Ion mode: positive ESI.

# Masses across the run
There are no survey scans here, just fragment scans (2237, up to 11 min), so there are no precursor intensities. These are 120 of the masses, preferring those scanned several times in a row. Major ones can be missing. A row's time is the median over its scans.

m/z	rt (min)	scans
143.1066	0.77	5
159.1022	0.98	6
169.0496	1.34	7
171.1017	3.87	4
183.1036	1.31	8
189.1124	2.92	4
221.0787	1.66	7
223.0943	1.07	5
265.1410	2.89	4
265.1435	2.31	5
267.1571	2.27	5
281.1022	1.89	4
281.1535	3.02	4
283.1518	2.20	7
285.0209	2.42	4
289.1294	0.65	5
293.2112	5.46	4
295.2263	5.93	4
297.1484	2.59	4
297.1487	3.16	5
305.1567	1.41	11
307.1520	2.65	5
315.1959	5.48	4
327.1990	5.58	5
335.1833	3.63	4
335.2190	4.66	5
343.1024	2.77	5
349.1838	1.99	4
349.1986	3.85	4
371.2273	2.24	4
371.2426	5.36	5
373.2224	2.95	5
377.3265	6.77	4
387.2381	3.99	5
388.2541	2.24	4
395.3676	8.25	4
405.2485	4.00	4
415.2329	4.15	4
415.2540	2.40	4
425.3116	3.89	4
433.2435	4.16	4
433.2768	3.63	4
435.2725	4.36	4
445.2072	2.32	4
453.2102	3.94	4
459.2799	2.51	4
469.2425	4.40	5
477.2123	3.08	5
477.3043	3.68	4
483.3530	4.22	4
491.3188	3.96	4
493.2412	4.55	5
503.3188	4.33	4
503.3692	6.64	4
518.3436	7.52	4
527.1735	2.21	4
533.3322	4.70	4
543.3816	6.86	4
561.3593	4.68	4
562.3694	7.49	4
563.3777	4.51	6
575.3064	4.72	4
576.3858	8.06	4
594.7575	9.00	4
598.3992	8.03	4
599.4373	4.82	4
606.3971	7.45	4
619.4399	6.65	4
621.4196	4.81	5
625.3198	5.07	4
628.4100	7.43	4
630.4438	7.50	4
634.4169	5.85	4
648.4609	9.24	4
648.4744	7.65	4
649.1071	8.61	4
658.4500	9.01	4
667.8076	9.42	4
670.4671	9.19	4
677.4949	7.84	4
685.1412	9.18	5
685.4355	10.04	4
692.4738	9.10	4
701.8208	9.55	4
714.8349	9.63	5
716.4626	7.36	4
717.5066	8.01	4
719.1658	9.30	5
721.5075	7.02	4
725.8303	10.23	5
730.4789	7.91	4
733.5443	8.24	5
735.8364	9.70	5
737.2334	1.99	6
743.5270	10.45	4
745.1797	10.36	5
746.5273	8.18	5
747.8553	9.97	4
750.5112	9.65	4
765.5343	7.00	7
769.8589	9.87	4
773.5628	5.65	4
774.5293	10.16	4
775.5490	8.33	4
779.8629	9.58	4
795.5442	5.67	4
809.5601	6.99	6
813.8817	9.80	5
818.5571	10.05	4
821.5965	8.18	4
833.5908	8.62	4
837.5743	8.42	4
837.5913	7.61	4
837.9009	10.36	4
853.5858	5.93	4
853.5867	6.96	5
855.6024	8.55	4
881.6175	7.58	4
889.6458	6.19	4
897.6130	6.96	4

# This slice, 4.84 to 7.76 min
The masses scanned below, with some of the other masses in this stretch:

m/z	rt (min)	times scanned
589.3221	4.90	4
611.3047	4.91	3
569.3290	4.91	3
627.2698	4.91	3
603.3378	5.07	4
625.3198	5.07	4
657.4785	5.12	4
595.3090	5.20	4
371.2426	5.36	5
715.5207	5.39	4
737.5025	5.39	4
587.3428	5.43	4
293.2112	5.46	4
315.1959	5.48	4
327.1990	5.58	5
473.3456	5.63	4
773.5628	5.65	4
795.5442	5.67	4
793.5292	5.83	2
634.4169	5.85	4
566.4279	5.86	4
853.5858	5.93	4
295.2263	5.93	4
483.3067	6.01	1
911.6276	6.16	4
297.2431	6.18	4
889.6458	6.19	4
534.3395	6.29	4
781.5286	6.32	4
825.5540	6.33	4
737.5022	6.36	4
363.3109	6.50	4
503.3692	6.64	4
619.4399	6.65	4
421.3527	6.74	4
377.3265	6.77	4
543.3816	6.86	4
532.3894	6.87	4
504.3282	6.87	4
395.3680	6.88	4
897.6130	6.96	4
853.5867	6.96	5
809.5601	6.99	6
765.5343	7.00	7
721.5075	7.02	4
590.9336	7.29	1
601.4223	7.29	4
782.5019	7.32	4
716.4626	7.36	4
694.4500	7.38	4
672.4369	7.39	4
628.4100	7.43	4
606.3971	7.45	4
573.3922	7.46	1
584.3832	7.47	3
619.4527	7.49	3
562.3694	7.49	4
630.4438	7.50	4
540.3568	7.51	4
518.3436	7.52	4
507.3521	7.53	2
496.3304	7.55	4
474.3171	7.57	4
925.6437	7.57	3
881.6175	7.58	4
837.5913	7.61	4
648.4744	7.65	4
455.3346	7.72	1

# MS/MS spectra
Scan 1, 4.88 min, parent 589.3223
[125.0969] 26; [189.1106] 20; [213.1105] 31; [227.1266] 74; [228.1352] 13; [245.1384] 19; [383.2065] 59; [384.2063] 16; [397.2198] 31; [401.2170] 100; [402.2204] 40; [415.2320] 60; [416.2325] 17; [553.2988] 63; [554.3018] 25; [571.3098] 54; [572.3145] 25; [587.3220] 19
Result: Best ion formula, uncertain: C29H49O12+.
Peaks:
- 125.0969 = C8H13O+
- 227.1266 = C12H19O4+
- 245.1384 = C12H21O5+
- 383.2065 = C20H31O7+
- 397.2198 = C21H33O7+
- 401.2170 = C20H33O8+
- 415.2320 = C21H35O8+
- 553.2988 = C29H45O10+ (loss of 2 H2O)
- 571.3098 = C29H47O11+ (loss of H2O)

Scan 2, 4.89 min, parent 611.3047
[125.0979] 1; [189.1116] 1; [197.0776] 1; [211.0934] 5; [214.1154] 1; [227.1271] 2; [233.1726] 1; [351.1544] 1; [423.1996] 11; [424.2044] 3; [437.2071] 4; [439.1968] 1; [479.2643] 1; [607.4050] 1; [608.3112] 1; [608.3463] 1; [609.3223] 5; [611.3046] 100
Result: Best ion formula, uncertain: C29H48NaO12+.
Peaks:
- 189.1116 = C9H17O4+
- 197.0776 = C8H14NaO4+
- 211.0934 = C9H16NaO4+
- 227.1271 = C12H19O4+
- 439.1968 = C22H31O9+
- 479.2643 = C26H39O8+
- 611.3046 = C29H48NaO12+ precursor

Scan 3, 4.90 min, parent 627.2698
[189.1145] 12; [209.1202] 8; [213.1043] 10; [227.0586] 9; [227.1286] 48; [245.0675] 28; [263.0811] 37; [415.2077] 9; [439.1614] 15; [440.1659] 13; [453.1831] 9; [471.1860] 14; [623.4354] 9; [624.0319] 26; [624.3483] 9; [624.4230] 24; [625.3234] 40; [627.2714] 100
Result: Best ion formula, uncertain: C36H39N2O8+. Another ion of the same compound would help confirm this.

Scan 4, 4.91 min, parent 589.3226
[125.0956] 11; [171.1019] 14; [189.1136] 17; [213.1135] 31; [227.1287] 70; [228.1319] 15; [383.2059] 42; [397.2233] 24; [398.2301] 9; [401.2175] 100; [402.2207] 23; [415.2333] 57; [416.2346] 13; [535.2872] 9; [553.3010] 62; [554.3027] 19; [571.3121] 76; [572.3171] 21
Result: Best ion formula, uncertain: C29H49O12+.
Peaks:
- 125.0956 = C8H13O+
- 171.1019 = C9H15O3+
- 383.2059 = C20H31O7+
- 401.2175 = C20H33O8+
- 415.2333 = C21H35O8+
- 535.2872 = C29H43O9+ (loss of 3 H2O)
- 553.3010 = C29H45O10+ (loss of 2 H2O)
- 571.3121 = C29H47O11+ (loss of H2O)

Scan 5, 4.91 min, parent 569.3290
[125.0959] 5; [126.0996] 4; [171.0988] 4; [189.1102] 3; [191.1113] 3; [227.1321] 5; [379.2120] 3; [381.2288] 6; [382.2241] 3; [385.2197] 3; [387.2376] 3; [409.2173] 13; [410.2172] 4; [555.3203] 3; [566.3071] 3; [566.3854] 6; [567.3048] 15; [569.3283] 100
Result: Best ion formula, uncertain: C30H49O10+. A better scan would help confirm this.

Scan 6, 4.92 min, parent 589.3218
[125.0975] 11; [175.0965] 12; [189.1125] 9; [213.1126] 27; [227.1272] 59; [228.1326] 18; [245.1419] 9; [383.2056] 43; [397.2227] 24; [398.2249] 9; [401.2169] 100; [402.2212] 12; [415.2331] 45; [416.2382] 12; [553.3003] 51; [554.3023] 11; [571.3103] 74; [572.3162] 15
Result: Best ion formula, uncertain: C29H49O12+.
Peaks:
- 175.0965 = C8H15O4+
- 189.1125 = C9H17O4+
- 213.1126 = C11H17O4+
- 227.1272 = C12H19O4+
- 383.2056 = C20H31O7+
- 397.2227 = C21H33O7+
- 401.2169 = C20H33O8+
- 415.2331 = C21H35O8+
- 553.3003 = C29H45O10+ (loss of 2 H2O)
- 571.3103 = C29H47O11+ (loss of H2O)

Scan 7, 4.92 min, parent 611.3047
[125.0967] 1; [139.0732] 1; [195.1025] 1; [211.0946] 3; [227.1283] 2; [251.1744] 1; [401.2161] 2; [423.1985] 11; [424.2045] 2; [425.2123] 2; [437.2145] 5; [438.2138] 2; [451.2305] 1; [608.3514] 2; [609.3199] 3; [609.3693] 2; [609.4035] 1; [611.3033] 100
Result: Best ion formula, uncertain: C29H48NaO12+.
Peaks:
- 125.0967 = C8H13O+
- 139.0732 = C6H12NaO2+
- 211.0946 = C9H16NaO4+
- 227.1283 = C12H19O4+
- 401.2161 = C20H33O8+
- 423.1985 = C20H32NaO8+
- 425.2123 = C20H34NaO8+
- 611.3033 = C29H48NaO12+ precursor

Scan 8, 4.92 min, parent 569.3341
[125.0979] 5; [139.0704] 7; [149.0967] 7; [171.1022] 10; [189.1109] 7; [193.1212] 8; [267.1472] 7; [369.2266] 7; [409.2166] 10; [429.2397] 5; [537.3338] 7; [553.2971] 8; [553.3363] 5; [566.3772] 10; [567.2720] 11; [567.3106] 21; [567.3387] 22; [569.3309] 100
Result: Best ion formula, uncertain: C30H49O10+. A better scan would help confirm this.

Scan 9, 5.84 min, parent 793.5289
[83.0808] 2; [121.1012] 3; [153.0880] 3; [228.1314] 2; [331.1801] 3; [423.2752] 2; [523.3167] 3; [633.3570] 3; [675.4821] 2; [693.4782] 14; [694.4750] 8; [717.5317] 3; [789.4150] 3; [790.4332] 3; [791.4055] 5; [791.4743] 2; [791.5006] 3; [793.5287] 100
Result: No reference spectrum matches. No confident formula. Fragments with one fitting formula: 121.1012 C9H13+.

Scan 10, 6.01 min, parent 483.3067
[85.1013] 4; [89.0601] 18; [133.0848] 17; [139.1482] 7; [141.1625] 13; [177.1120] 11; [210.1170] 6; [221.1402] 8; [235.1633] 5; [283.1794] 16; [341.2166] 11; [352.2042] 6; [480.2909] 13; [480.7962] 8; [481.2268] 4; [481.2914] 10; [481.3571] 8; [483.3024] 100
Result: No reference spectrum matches. No confident formula. Fragments with one fitting formula: 139.1482 C10H19+, 89.0601 C4H9O2+, 85.1013 C6H13+.

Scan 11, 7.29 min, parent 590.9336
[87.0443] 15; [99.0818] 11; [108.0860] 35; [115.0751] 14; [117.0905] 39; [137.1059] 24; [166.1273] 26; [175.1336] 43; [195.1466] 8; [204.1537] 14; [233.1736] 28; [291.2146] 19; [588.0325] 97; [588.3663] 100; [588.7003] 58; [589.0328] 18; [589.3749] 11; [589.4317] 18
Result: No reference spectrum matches. No confident formula. Fragments with one fitting formula: 115.0751 C6H11O2+, 87.0443 C4H7O2+.

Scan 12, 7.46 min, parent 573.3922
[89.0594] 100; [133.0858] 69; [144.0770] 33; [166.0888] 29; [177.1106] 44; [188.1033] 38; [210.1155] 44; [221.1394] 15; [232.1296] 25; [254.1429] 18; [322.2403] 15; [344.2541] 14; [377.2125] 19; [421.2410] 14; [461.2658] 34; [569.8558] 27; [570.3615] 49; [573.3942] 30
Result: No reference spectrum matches. No confident formula. Fragments with one fitting formula: 133.0858 C6H13O3+, 89.0594 C4H9O2+.

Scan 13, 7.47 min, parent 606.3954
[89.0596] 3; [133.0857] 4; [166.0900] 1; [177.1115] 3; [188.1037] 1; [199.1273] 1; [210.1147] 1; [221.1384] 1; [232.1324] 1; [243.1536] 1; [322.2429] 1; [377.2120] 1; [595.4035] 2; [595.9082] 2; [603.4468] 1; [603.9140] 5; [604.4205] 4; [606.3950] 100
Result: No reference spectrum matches. No confident formula. Fragments with one fitting formula: 133.0857 C6H13O3+, 89.0596 C4H9O2+.

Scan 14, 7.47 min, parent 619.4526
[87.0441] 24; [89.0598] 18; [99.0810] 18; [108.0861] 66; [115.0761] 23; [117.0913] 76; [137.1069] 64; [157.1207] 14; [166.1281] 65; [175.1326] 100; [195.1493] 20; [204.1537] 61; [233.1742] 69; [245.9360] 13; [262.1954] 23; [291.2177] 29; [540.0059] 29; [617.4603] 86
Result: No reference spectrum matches. No confident formula. Fragments with one fitting formula: 137.1069 C8H13N2+, 117.0913 C6H13O2+, 99.0810 C6H11O+, 89.0598 C4H9O2+, 87.0441 C4H7O2+.

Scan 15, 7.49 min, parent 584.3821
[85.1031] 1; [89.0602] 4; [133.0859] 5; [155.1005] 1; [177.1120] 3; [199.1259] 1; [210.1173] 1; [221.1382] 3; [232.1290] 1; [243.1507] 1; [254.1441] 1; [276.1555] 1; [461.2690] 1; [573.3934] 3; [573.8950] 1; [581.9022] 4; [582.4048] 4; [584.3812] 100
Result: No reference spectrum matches. No confident formula. Fragments with one fitting formula: 133.0859 C6H13O3+, 89.0602 C4H9O2+.

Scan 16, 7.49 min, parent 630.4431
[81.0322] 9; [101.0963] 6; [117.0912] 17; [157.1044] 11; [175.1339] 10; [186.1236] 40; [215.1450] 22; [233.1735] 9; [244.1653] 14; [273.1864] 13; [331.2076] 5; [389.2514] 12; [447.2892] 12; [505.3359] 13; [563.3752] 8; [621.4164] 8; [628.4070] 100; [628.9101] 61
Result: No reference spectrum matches. No confident formula. Fragments with one fitting formula: 117.0912 C6H13O2+, 101.0963 C6H13O+.

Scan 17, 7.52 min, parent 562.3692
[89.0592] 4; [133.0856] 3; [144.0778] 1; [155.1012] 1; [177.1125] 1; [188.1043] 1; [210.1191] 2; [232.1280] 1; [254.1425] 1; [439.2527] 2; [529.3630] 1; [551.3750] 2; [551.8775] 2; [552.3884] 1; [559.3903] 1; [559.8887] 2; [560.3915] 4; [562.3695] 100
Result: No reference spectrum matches. No confident formula. Fragments with one fitting formula: 133.0856 C6H13O3+, 89.0592 C4H9O2+.

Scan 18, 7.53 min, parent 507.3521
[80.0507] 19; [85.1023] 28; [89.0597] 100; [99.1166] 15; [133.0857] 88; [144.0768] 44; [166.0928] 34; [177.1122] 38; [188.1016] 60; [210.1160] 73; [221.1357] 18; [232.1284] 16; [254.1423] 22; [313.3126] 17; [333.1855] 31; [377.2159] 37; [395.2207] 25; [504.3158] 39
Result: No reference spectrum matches. No confident formula. Fragments with one fitting formula: 133.0857 C6H13O3+, 99.1166 C7H15+, 89.0597 C4H9O2+.

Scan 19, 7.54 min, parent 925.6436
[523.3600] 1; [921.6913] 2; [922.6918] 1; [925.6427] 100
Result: Best ion formula, uncertain: C46H94NaO16+. Another ion of the same compound would help confirm this.

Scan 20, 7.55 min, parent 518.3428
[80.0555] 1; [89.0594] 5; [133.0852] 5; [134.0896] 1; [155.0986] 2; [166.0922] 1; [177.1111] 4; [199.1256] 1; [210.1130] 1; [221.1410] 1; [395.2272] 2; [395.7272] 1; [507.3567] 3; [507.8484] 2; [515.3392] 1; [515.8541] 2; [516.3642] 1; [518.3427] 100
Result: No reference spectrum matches. No confident formula. Fragments with one fitting formula: 89.0594 C4H9O2+.

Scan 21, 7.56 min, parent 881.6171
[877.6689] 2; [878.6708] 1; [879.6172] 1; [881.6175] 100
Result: Best ion formula, uncertain: C44H90NaO15+. Another ion of the same compound would help confirm this.

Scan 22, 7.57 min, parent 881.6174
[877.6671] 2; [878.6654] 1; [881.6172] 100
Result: The ion is C44H90NaO15+. Another ion of the same compound would help confirm this.

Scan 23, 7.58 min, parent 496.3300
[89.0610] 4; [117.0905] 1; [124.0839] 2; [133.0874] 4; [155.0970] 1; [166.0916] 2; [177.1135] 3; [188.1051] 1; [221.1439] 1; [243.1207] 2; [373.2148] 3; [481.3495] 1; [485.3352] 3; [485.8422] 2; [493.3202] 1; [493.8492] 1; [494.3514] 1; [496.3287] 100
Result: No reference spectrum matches. No confident formula.

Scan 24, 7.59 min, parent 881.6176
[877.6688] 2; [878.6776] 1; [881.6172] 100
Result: Best ion formula, uncertain: C44H90NaO15+. Another ion of the same compound would help confirm this.

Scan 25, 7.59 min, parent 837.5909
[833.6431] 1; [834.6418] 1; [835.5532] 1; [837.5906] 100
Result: Best ion formula, uncertain: C42H86NaO14+. Another ion of the same compound would help confirm this.

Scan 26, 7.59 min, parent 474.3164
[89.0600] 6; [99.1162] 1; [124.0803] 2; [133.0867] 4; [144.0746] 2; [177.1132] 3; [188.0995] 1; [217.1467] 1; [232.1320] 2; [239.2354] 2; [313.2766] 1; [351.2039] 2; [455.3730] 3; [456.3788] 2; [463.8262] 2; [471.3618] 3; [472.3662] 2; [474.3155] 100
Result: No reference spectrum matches. No confident formula. Fragments with one fitting formula: 99.1162 C7H15+, 89.0600 C4H9O2+.

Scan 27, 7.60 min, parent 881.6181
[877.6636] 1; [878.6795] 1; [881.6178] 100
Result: Best ion formula, uncertain: C44H90NaO15+. Another ion of the same compound would help confirm this.

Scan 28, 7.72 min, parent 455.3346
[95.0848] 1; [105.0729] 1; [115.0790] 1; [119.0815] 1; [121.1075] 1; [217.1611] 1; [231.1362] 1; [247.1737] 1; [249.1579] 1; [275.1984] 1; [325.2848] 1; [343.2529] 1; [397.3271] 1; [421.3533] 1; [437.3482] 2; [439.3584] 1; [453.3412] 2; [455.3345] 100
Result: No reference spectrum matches. No confident formula. Fragments with one fitting formula: 119.0815 C4H11N2O2+, 95.0848 C7H11+.

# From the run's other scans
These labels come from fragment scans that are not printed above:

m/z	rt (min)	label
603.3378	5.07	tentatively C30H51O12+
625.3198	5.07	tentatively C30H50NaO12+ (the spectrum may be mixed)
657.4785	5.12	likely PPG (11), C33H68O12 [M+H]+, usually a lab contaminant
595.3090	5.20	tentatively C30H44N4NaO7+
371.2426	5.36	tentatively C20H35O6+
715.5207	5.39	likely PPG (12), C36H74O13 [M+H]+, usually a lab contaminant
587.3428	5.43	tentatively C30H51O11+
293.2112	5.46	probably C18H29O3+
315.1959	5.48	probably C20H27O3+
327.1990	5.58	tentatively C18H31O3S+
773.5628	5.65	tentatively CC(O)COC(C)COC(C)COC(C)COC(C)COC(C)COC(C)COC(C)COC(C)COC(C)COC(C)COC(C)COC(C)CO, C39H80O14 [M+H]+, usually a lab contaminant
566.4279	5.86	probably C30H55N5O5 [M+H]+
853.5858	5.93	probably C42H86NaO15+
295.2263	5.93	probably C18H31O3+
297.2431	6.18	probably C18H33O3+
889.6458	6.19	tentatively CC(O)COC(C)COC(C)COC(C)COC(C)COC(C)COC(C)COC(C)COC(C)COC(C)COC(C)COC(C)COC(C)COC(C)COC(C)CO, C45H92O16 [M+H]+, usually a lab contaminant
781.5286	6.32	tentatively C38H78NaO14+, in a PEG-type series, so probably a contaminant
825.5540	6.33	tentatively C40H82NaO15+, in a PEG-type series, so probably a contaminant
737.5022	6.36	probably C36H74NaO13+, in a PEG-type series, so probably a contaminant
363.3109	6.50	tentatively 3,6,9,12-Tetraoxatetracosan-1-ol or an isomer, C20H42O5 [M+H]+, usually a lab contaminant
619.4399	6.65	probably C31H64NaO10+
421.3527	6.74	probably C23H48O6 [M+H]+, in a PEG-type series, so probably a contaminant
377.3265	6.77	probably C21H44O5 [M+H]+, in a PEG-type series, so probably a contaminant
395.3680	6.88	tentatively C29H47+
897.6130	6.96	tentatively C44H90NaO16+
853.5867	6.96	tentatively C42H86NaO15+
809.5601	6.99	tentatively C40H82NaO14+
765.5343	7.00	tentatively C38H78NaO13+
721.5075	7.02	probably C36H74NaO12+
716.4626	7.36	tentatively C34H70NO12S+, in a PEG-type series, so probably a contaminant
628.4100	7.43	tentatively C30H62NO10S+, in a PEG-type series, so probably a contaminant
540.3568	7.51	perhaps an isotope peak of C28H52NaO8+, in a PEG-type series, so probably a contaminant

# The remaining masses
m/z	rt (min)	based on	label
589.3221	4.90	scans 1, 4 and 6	tentatively C29H49O12+
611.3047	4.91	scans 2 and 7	tentatively C29H48NaO12+
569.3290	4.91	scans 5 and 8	tentatively C30H49O10+
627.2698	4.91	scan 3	tentatively C36H39N2O8+
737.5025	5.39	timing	probably [M+Na]+ of the molecule that gives 715.5207 (likely PPG (12)), usually a lab contaminant
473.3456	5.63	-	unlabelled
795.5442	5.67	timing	probably [M+Na]+ of the molecule that gives 773.5628 (C39H80O14), usually a lab contaminant
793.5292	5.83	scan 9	unlabelled
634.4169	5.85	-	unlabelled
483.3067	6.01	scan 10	unlabelled
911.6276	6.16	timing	probably [M+Na]+ of the molecule that gives 889.6458 (C45H92O16), usually a lab contaminant
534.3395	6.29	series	likely a PEG-type polymer or detergent, one of a series with steps of C2H4O
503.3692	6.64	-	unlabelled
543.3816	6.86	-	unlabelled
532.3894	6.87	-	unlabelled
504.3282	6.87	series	likely a PEG-type polymer or detergent, one of a series with steps of C2H4O
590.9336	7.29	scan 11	unlabelled
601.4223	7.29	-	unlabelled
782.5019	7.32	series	likely a PEG-type polymer or detergent, one of a series with steps of C2H4O
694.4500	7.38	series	likely a PEG-type polymer or detergent, one of a series with steps of C2H4O
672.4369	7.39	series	likely a PEG-type polymer or detergent, one of a series with steps of C2H4O
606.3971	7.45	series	likely a PEG-type polymer or detergent, one of a series with steps of C2H4O
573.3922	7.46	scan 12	unlabelled
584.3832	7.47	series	likely a PEG-type polymer or detergent, one of a series with steps of C2H4O
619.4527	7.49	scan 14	unlabelled
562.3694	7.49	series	likely a PEG-type polymer or detergent, one of a series with steps of C2H4O
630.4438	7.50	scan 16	unlabelled
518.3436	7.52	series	likely a PEG-type polymer or detergent, one of a series with steps of C2H4O
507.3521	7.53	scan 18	unlabelled
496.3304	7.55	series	likely a PEG-type polymer or detergent, one of a series with steps of C2H4O
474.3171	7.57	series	likely a PEG-type polymer or detergent, one of a series with steps of C2H4O
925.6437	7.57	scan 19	tentatively C46H94NaO16+
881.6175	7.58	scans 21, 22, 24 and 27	tentatively C44H90NaO15+
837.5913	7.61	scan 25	tentatively C42H86NaO14+
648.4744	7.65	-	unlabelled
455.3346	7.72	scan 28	unlabelled

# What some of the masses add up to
- At 5.39 min, 2 masses probably come from one molecule, likely PPG (12) (C36H74O13), usually a lab contaminant: 715.5207 [M+H]+ and 737.5025 [M+Na]+.
- At 5.65 min, 2 masses probably come from one molecule, tentatively CC(O)COC(C)COC(C)COC(C)COC(C)COC(C)COC(C)COC(C)COC(C)COC(C)COC(C)COC(C)COC(C)CO (C39H80O14), usually a lab contaminant: 773.5628 [M+H]+ and 795.5442 [M+Na]+.
- At 6.19 min, 2 masses probably come from one molecule, tentatively CC(O)COC(C)COC(C)COC(C)COC(C)COC(C)COC(C)COC(C)COC(C)COC(C)COC(C)COC(C)COC(C)COC(C)COC(C)CO (C45H92O16), usually a lab contaminant: 889.6458 [M+H]+ and 911.6276 [M+Na]+.